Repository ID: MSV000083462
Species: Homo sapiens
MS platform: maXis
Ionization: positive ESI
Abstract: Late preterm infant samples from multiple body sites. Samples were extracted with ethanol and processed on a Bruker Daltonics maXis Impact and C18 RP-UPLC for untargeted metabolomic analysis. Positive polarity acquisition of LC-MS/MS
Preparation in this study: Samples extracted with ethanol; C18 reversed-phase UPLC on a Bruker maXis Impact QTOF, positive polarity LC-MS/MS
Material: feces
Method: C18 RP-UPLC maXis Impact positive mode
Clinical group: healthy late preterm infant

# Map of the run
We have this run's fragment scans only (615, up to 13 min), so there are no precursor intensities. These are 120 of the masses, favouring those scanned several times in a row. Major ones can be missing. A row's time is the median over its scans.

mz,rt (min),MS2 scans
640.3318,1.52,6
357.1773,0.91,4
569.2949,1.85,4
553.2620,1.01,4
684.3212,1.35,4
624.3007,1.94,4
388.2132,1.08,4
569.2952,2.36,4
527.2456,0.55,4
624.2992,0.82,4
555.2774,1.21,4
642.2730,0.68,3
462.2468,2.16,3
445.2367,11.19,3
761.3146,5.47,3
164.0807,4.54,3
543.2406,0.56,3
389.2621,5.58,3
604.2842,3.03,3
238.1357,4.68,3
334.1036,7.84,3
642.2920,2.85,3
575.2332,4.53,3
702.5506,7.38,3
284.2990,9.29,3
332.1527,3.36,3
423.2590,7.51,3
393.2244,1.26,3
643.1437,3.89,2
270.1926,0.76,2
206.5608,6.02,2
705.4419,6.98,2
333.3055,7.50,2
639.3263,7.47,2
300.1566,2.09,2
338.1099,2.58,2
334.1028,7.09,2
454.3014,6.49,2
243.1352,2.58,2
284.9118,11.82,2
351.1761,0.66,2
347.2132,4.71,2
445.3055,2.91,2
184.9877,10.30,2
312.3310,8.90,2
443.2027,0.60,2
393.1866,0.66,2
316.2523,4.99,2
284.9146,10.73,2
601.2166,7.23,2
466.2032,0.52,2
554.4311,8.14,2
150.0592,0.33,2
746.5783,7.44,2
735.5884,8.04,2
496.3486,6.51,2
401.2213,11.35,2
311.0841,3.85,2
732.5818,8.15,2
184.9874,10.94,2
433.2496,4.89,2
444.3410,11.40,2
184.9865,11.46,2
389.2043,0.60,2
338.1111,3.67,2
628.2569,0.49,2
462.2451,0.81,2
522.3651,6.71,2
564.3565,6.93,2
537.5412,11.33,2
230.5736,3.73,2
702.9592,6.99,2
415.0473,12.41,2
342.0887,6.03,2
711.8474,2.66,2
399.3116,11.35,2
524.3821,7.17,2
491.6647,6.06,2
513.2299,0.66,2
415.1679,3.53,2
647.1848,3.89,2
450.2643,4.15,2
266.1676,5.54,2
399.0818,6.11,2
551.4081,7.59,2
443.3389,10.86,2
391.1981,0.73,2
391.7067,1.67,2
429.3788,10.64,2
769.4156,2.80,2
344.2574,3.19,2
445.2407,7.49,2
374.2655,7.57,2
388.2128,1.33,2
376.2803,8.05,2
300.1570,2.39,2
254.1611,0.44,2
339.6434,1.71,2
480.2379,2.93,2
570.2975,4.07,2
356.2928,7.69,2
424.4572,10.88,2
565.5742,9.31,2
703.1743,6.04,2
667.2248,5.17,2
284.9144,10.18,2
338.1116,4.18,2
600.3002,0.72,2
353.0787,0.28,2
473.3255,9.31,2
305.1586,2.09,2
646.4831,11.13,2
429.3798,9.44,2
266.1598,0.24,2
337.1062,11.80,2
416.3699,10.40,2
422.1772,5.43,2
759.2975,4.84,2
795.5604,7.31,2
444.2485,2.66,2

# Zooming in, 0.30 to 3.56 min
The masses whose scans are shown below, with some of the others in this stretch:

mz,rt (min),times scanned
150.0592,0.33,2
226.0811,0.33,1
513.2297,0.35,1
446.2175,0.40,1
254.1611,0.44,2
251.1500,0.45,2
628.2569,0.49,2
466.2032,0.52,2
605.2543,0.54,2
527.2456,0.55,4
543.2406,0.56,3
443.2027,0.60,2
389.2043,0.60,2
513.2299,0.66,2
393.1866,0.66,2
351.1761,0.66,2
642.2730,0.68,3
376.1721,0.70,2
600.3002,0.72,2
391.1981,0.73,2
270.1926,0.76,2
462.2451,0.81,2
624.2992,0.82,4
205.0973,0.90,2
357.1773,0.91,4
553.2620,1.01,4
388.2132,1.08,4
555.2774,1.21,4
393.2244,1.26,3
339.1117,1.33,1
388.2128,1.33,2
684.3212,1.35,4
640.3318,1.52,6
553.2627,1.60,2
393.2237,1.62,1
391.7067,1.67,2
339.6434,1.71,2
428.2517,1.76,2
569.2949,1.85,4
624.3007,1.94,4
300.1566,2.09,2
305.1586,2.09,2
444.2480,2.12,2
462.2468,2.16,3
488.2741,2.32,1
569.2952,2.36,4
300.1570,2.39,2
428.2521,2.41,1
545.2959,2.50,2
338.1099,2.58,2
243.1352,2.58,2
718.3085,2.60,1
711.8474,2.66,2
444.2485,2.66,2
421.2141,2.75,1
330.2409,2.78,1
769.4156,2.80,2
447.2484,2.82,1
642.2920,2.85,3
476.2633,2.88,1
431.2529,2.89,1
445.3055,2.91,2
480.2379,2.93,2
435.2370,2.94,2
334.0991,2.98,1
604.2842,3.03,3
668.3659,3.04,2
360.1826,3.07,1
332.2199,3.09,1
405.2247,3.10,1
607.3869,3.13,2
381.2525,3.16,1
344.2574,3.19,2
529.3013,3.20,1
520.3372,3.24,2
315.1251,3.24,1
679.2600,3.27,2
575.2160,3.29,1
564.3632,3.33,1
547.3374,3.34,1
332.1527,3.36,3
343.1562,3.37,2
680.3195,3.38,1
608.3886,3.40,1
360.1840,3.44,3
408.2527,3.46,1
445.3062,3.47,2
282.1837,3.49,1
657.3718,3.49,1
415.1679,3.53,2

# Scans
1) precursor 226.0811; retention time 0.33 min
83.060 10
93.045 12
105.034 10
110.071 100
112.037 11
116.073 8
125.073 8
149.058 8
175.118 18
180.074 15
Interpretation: Ion C9H12N3O4+, likely [M+H]+ of C9H11N3O4; structure open. Confidence 0.79. Likely class: Carboxylic acids and derivatives.
Peak formulas, by exact mass: 83.060 C4H7N2+; 93.045 C5H5N2+; 105.034 C7H5O+; 110.071 C5H8N3+; 116.073 C5H10NO2+; 125.073 C6H9N2O+

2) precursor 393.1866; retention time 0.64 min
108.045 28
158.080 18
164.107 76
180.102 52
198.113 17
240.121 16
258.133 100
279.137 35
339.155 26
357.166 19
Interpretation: Mass differences fit 2 H2O to 357.166, 3 H2O to 339.155. Tentative formulas, best first: C16H29N2O9+, score 0.48. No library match.

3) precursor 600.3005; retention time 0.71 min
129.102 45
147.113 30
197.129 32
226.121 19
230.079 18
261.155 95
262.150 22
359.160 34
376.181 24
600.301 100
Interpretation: Ion C25H42N7O10+, likely [M+H]+ of C25H41N7O10; structure open. Confidence 0.96. Likely class: Peptidomimetics.
Structure candidates for C25H41N7O10 [M+H]+, most likely first: CCC(C)C(NC(=O)C1CCC(=O)N1)C(=O)NC(CC(=O)O)C(=O)NC(CC(N)=O)C(=O)NC(CCCCN)C(=O)O (in silico), p=15%; something else, p=85%
Peak formulas, by exact mass: 129.102 C6H13N2O+; 147.113 C6H15N2O2+; 197.129 C10H17N2O2+; 261.155 C10H21N4O4+; 262.150 C9H20N5O4+; 600.301 precursor

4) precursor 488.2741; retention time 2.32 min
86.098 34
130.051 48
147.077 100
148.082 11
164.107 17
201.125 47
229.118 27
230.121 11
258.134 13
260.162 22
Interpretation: Ion C21H38N5O8+, likely [M+H]+ of C21H37N5O8; structure open. Confidence 0.97. Likely class: Polypeptides.
Peak formulas, by exact mass: 86.098 C5H12N+; 130.051 C5H8NO3+; 147.077 C5H11N2O3+; 164.107 C10H14NO+; 201.125 C9H17N2O3+; 229.118 C10H17N2O4+

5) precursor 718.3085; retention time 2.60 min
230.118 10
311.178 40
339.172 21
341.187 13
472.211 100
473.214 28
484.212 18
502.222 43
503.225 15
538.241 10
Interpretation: Tentative formulas, best first: C36H48NO14+, score 0.55. Top candidate: [M+H]+ of C36H47NO14. If C36H48NO14+: fragments: 538.241 C30H36NO8+, 341.187 C25H25O+, 339.172 C25H23O+, 311.178 C24H23+, 230.118 C14H16NO2+. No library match.

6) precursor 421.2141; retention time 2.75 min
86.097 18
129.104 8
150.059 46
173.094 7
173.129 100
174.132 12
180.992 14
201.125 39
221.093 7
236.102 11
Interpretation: Ion C17H33N4O6S+, likely [M+H]+ of C17H32N4O6S; structure open. Confidence 0.98. Likely class: Polypeptides.
Peak formulas, by exact mass: 86.097 C5H12N+; 129.104 C6H13N2O+; 150.059 C5H12NO2S+; 173.129 C8H17N2O2+; 180.992 C3H5N2O5S+; 201.125 C9H17N2O3+

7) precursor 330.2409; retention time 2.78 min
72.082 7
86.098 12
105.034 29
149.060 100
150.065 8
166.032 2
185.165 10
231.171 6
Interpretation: Small ions: 86.098 C5H12N+, 72.082 C4H10N+. Tentative formulas, best first: C16H32N3O4+, score 0.10. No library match.

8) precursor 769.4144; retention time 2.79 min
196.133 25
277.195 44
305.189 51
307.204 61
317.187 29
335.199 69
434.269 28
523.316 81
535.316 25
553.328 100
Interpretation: No formula scored well. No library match.

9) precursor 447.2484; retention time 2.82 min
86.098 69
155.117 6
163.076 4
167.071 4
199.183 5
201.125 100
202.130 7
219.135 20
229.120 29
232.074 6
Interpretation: [M+H]+ of C19H34N4O8; a weak lead is Asp-Leu-Leu-Ser, CC(C)CC(NC(=O)C(N)CC(=O)O)C(=O)NC(CC(C)C)C(=O)NC(CO)C(=O)O or something close to it. Confidence 0.52. Likely class: Polypeptides.
Peak formulas, by exact mass: 86.098 C5H12N+; 155.117 C8H15N2O+; 163.076 C10H11O2+; 167.071 C9H11O3+; 199.183 C11H23N2O+; 201.125 C9H17N2O3+; 219.135 C9H19N2O4+; 229.120 C10H17N2O4+

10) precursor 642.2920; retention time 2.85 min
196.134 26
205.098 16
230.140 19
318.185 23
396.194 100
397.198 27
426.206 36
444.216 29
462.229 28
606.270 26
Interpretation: Tentative composition C29H44N3O13+. Confidence 0.53.
Peak formulas, by exact mass: 196.134 C11H18NO2+; 205.098 C11H13N2O2+; 230.140 C11H20NO4+; 426.206 C16H32N3O10+; 606.270 C29H40N3O11+ (2 H2O lost)

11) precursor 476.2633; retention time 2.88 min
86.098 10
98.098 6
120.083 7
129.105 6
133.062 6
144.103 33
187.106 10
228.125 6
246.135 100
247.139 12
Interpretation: Small ions: 98.098 C6H12N+, 86.098 C5H12N+. No formula scored well. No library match.

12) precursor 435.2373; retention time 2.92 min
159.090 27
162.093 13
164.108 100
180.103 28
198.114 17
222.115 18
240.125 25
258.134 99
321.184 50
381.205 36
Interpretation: Ion C19H35N2O9+, likely [M+H]+ of C19H34N2O9; structure open. Confidence 0.91.
Peak formulas, by exact mass: 159.090 C10H11N2+; 162.093 C10H12NO+; 164.108 C10H14NO+; 180.103 C10H14NO2+; 198.114 C10H16NO3+; 240.125 C12H18NO4+; 258.134 C12H20NO5+; 321.184 C17H25N2O4+; 381.205 C19H29N2O6+ (3 H2O lost)

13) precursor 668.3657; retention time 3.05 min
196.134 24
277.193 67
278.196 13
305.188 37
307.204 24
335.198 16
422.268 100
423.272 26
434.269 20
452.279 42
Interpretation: Tentative formulas, best first: C34H54NO12+, score 0.67. If C34H54NO12+: assigned ions: 335.198 C23H27O2+, 307.204 C22H27O+, 305.188 C22H25O+, 277.193 C21H25+, 196.134 C11H18NO2+. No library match.

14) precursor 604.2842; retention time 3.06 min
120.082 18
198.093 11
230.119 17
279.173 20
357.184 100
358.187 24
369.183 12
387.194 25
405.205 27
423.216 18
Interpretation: Tentative formulas, best first: C35H42NO8+, score 0.17. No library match.

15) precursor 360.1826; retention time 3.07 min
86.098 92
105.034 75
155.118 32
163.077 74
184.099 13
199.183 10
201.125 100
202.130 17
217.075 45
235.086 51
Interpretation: Tentative composition C20H26NO5+. Confidence 0.75. Likely class: Benzene and substituted derivatives. A better scan would help confirm this.
Peak formulas, by exact mass: 105.034 C7H5O+; 163.077 C10H11O2+; 184.099 C9H14NO3+

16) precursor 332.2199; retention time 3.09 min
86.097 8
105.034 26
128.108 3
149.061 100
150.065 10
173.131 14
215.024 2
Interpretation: Ion C15H30N3O5+, likely [M+H]+ of C15H29N3O5; structure open. A better scan would help confirm this. Confidence 0.90.
Structure candidates for C15H29N3O5 [M+H]+, most likely first: Ser-Leu-Leu, CC(C)CC(NC(=O)C(CC(C)C)NC(=O)C(N)CO)C(=O)O, p=12%; Ser-Ile-Leu, CCC(C)C(NC(=O)C(N)CO)C(=O)NC(CC(C)C)C(=O)O, p=4%; Ser-Leu-Ile, CCC(C)C(NC(=O)C(CC(C)C)NC(=O)C(N)CO)C(=O)O, p=3%; Ser-Ile-Ile, CCC(C)C(NC(=O)C(NC(=O)C(N)CO)C(C)CC)C(=O)O, p=3%; something else, p=78%
Peak formulas, by exact mass: 86.097 C5H12N+; 105.034 C7H5O+; 149.061 C9H9O2+; 173.131 C8H17N2O2+

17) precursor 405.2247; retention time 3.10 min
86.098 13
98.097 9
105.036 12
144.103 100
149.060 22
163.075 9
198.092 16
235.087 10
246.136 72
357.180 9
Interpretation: Ion C18H33N2O8+, likely [M+H]+ of C18H32N2O8; structure open. Confidence 0.76. Likely class: Carboxylic acids and derivatives.
Peak formulas, by exact mass: 86.098 C5H12N+; 98.097 C6H12N+; 144.103 C7H14NO2+; 149.060 C9H9O2+; 163.075 C10H11O2+; 198.092 C13H12NO+; 246.136 C11H20NO5+

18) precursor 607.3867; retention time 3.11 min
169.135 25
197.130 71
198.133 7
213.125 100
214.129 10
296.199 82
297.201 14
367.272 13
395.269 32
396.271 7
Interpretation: [M+H]+ of C30H50N6O7; a weak lead is CC(C)C(NC(=O)C1CCCN1)C(=O)NC(C(=O)NC(C(=O)N1CCCC1C(=O)N1CCCC1C(=O)O)C(C)C)C(C)C or something close to it. Confidence 0.65. Likely class: Polypeptides.
Peak formulas, by exact mass: 169.135 C9H17N2O+; 197.130 C10H17N2O2+; 213.125 C10H17N2O3+

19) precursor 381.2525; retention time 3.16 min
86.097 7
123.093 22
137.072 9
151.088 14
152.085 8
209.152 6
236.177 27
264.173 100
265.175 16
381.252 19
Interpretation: Tentative composition C22H34N2NaO2+. This ion alone may not settle the call. Confidence 0.61.
Peak formulas, by exact mass: 86.097 C5H12N+; 123.093 C7H11N2+; 137.072 C7H9N2O+; 151.088 C8H11N2O+; 381.252 precursor

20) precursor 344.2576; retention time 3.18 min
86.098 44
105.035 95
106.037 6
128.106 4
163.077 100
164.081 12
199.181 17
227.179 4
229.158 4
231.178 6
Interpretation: Ion C17H34N3O4+, likely [M+H]+ of C17H33N3O4; structure open. A better scan would help confirm this. Confidence 0.92.
Structure candidates for C17H33N3O4 [M+H]+, most likely first: Leu-Leu-Val, CC(C)CC(N)C(=O)NC(CC(C)C)C(=O)NC(C(=O)O)C(C)C, p=5%; Ile-Leu-Val, CCC(C)C(N)C(=O)NC(CC(C)C)C(=O)NC(C(=O)O)C(C)C, p=3%; Leu-Ile-Val, CCC(C)C(NC(=O)C(N)CC(C)C)C(=O)NC(C(=O)O)C(C)C, p=3%; something else, p=89%
Peak formulas, by exact mass: 86.098 C5H12N+; 105.035 C7H5O+; 163.077 C10H11O2+; 199.181 C11H23N2O+

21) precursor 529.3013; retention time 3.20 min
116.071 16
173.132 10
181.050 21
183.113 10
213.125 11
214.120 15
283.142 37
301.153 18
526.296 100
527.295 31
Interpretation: Small ions: 116.071 C5H10NO2+. No formula scored well. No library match.

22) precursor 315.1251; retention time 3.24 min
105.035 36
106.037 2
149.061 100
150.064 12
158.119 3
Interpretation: Likely Diethylene glycol dibenzoate, O=C(OCCOCCOC(=O)c1ccccc1)c1ccccc1 or a close isomer (C18H18O5, [M+H]+). Confidence 0.89.
Structure candidates for C18H18O5 [M+H]+, most likely first: Diethylene glycol dibenzoate, O=C(OCCOCCOC(=O)c1ccccc1)c1ccccc1, p=48%; something else, p=52%
Peak formulas, by exact mass: 105.035 C7H5O+; 149.061 C9H9O2+

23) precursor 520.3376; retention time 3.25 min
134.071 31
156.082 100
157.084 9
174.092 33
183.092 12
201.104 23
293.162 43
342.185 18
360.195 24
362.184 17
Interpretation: Tentative composition C22H50NO12+. A better scan would help confirm this. Confidence 0.72.
Peak formulas, by exact mass: 156.082 C11H10N+; 174.092 C11H12NO+

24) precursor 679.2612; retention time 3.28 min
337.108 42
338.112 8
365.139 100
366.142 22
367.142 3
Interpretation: Tentative formulas, best first: C33H43O15+, score 0.42. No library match.

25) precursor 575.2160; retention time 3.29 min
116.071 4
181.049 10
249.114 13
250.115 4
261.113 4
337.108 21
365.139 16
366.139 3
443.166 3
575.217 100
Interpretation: Likely Lyoniside, COc1cc(C2c3c(cc(OC)c(O)c3OC)CC(CO)C2COC2OCC(O)C(O)C2O)cc(OC)c1O or a close isomer (C27H36O12, [M+Na]+). A better scan would help confirm this. Confidence 0.72.
Structure candidates for C27H36O12 [M+Na]+, most likely first: Lyoniside, COc1cc(C2c3c(cc(OC)c(O)c3OC)CC(CO)C2COC2OCC(O)C(O)C2O)cc(OC)c1O, p=21%; COc1cc(C2c3c(cc(OC)c(OC4OCC(O)C(O)C4O)c3OC)CC(CO)C2CO)cc(OC)c1O, p=4%; something else, p=75%
Peak formulas, by exact mass: 249.114 C14H17O4+; 443.166 C22H28NaO8+; 575.217 precursor

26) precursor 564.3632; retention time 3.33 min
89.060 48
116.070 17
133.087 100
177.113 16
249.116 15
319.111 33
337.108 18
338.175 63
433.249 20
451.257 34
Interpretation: Tentative composition C24H54NO13+. Confidence 0.89. Likely class: Organooxygen compounds. A better scan would help confirm this.
Peak formulas, by exact mass: 89.060 C4H9O2+; 133.087 C6H13O3+; 177.113 C8H17O4+; 433.249 C21H37O9+; 451.257 C21H39O10+

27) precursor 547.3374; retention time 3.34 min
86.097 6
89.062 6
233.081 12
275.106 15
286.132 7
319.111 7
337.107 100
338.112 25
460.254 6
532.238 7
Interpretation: Ion formula C24H51O13+; adduct and structure open. Some main peaks are unassigned, so the spectrum may be mixed.

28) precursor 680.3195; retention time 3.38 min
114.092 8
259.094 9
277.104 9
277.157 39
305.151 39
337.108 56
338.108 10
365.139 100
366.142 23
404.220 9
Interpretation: Ion C31H46N5O12+, likely [M+H]+ of C31H45N5O12; structure open. A better scan would help confirm this. Confidence 0.80.
Structure candidates for C31H45N5O12 [M+H]+, most likely first: CC(=O)NC(C(=O)NC(Cc1ccc(O)cc1)C(=O)NC(C(=O)NC(CCC(=O)O)C(=O)NC(CCC(=O)O)C(=O)O)C(C)C)C(C)C (in silico), p=10%; something else, p=90%
Peak formulas, by exact mass: 114.092 C6H12NO+

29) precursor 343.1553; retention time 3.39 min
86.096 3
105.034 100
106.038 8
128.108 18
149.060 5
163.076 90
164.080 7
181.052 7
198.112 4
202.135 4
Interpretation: [M+H]+ of C20H22O5; best candidate, uncertain: Di(propylene glycol) dibenzoate, CC(COCC(C)OC(=O)c1ccccc1)OC(=O)c1ccccc1. Confidence 0.59. Likely class: Benzene and substituted derivatives.
Structure candidates for C20H22O5 [M+H]+, most likely first: Di(propylene glycol) dibenzoate, CC(COCC(C)OC(=O)c1ccccc1)OC(=O)c1ccccc1, p=59%; 2-(2-benzoyloxypropoxy)propyl benzoate, CC(COC(=O)c1ccccc1)OCC(C)OC(=O)c1ccccc1, p=11%; 3-(3-benzoyloxypropoxy)propyl benzoate, O=C(OCCCOCCCOC(=O)c1ccccc1)c1ccccc1, p=10%; 2-(1-benzoyloxypropan-2-yloxy)propyl benzoate, CC(COC(=O)c1ccccc1)OC(C)COC(=O)c1ccccc1, p=9%; something else, p=11%
Peak formulas, by exact mass: 105.034 C7H5O+; 149.060 C9H9O2+; 163.076 C10H11O2+; 181.052 C9H9O4+

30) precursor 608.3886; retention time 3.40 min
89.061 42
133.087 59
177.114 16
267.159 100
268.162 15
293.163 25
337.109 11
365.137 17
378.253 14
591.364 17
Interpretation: Ion formula C26H58NO14+; adduct and structure open. Confidence 1.00. Likely class: Organooxygen compounds.
Peak formulas, by exact mass: 89.061 C4H9O2+; 133.087 C6H13O3+; 177.114 C8H17O4+; 267.159 C15H23O4+; 591.364 C26H55O14+ (NH3 lost)

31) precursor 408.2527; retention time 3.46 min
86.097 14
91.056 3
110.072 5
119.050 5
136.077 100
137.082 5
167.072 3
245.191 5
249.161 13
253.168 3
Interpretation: [M+H]+ of C21H33N3O5; a weak lead is Tyr-Leu-Ile, CCC(C)C(NC(=O)C(CC(C)C)NC(=O)C(N)Cc1ccc(O)cc1)C(=O)O or something close to it. Confidence 0.52.
Structure candidates for C21H33N3O5 [M+H]+, most likely first: Tyr-Leu-Leu, CC(C)CC(NC(=O)C(CC(C)C)NC(=O)C(N)Cc1ccc(O)cc1)C(=O)O, p=4%; Tyr-Leu-Ile, CCC(C)C(NC(=O)C(CC(C)C)NC(=O)C(N)Cc1ccc(O)cc1)C(=O)O, p=4%; Neurotensin 11-13, CCC(C)C(NC(=O)C(N)Cc1ccc(O)cc1)C(=O)NC(CC(C)C)C(=O)O, p=3%; Leu-Tyr-Ile, CCC(C)C(NC(=O)C(Cc1ccc(O)cc1)NC(=O)C(N)CC(C)C)C(=O)O, p=3%; something else, p=86%
Peak formulas, by exact mass: 86.097 C5H12N+; 110.072 C5H8N3+; 119.050 C8H7O+; 136.077 C8H10NO+; 245.191 C17H25O+; 249.161 C14H21N2O2+

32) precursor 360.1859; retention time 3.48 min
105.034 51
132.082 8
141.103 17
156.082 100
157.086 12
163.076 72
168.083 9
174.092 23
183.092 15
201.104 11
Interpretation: Tentative composition C13H30NO10+. This spectrum alone may not be enough to confirm it. Confidence 0.56.
Peak formulas, by exact mass: 105.034 C7H5O+; 156.082 C11H10N+; 163.076 C10H11O2+; 168.083 C12H10N+; 174.092 C11H12NO+

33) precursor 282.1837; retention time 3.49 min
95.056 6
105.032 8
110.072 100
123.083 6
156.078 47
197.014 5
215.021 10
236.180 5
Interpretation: Likely 3-(1H-imidazol-5-yl)-2-(octanoylamino)propanoic acid, CCCCCCCC(=O)NC(Cc1cnc[nH]1)C(=O)O or a close isomer (C14H23N3O3, [M+H]+). Confidence 0.88. Likely class: Carboxylic acids and derivatives.
Structure candidates for C14H23N3O3 [M+H]+, most likely first: 3-(1H-imidazol-5-yl)-2-(octanoylamino)propanoic acid, CCCCCCCC(=O)NC(Cc1cnc[nH]1)C(=O)O, p=18%; something else, p=82%
Peak formulas, by exact mass: 110.072 C5H8N3+; 156.078 C6H10N3O2+

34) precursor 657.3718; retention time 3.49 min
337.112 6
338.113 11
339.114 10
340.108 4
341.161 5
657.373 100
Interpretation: [M+Na]+ of C28H58O15; best candidate, uncertain: HO-PEG14-OH, OCCOCCOCCOCCOCCOCCOCCOCCOCCOCCOCCOCCOCCOCCO. This ion alone may not settle the call. Confidence 0.64.

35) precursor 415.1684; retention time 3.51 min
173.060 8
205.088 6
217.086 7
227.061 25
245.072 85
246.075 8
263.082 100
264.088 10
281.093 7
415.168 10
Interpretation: Tentative formulas, best first: C22H27N2O4S+, score 0.42. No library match.

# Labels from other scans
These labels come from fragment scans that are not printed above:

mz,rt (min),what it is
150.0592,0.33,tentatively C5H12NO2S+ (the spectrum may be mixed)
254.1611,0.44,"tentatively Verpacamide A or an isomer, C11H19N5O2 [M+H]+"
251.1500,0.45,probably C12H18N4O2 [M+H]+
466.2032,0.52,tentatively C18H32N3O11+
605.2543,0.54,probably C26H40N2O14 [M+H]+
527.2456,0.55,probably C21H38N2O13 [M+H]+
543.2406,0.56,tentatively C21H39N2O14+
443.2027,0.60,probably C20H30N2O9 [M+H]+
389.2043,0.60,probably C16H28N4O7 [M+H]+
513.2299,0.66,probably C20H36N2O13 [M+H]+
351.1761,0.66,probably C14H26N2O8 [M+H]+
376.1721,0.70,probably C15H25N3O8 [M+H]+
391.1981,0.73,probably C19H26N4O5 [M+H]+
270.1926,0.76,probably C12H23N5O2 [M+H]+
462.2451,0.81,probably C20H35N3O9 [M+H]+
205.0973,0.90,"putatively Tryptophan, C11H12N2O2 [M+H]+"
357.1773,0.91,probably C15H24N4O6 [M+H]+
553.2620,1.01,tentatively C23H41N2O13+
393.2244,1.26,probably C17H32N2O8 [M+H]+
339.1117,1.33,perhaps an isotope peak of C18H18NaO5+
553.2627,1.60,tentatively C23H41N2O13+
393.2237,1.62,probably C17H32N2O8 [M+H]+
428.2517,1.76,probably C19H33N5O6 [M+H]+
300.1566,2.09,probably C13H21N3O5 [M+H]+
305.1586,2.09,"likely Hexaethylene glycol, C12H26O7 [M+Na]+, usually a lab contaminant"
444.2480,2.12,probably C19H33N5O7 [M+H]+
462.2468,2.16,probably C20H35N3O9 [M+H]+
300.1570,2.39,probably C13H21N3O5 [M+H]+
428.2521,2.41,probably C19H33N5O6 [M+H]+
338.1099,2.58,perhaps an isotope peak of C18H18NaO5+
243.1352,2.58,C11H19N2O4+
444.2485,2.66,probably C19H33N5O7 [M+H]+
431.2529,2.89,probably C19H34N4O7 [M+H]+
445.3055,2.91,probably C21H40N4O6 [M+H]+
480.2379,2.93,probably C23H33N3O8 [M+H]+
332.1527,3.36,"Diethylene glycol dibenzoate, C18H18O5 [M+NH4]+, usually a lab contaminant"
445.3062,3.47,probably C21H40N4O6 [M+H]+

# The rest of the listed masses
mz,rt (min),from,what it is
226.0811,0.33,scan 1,probably C9H11N3O4 [M+H]+
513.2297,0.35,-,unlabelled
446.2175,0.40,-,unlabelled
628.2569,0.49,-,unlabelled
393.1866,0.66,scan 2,unlabelled
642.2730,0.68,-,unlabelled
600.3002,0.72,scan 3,probably C25H41N7O10 [M+H]+
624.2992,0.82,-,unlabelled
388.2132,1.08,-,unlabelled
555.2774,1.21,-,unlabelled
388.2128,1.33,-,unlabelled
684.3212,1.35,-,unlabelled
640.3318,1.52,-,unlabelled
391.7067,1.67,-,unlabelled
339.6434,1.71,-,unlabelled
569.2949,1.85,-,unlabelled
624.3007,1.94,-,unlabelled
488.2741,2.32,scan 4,probably C21H37N5O8 [M+H]+
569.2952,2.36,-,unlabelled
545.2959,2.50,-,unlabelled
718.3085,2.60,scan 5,unlabelled
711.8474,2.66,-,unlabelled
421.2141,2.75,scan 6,probably C17H32N4O6S [M+H]+
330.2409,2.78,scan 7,unlabelled
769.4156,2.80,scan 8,unlabelled
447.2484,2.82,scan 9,"tentatively Asp-Leu-Leu-Ser or an isomer, C19H34N4O8 [M+H]+"
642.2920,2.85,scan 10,tentatively C29H44N3O13+
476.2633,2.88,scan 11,unlabelled
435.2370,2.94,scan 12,probably C19H34N2O9 [M+H]+
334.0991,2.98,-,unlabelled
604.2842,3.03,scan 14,unlabelled
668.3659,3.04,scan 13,unlabelled
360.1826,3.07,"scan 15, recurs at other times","tentatively C20H26NO5+ (perhaps background, or a peak's tail)"
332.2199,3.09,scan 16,probably C15H29N3O5 [M+H]+
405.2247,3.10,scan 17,probably C18H32N2O8 [M+H]+
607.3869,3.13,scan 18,"tentatively CC(C)C(NC(=O)C1CCCN1)C(=O)NC(C(=O)NC(C(=O)N1CCCC1C(=O)N1CCCC1C(=O)O)C(C)C)C(C)C or an isomer, C30H50N6O7 [M+H]+"
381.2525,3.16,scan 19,tentatively C22H34N2NaO2+
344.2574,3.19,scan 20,probably C17H33N3O4 [M+H]+
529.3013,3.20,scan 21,unlabelled
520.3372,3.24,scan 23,tentatively C22H50NO12+
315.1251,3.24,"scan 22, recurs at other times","likely Diethylene glycol dibenzoate or an isomer, C18H18O5 [M+H]+, usually a lab contaminant (perhaps background, or a peak's tail)"
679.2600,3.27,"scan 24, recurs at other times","unlabelled (perhaps background, or a peak's tail)"
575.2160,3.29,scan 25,"likely Lyoniside or an isomer, C27H36O12 [M+Na]+"
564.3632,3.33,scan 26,tentatively C24H54NO13+
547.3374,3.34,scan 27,probably C24H51O13+ (the spectrum may be mixed)
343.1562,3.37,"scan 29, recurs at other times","tentatively Di(propylene glycol) dibenzoate, C20H22O5 [M+H]+, usually a lab contaminant (perhaps background, or a peak's tail)"
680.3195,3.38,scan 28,probably C31H45N5O12 [M+H]+
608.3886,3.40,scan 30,C26H58NO14+
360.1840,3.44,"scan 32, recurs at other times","tentatively C13H30NO10+ (perhaps background, or a peak's tail)"
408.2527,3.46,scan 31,"tentatively Tyr-Leu-Ile or an isomer, C21H33N3O5 [M+H]+"
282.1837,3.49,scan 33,"likely 3-(1H-imidazol-5-yl)-2-(octanoylamino)propanoic acid or an isomer, C14H23N3O3 [M+H]+"
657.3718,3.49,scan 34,"tentatively HO-PEG14-OH, C28H58O15 [M+Na]+, usually a lab contaminant"
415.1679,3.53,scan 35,unlabelled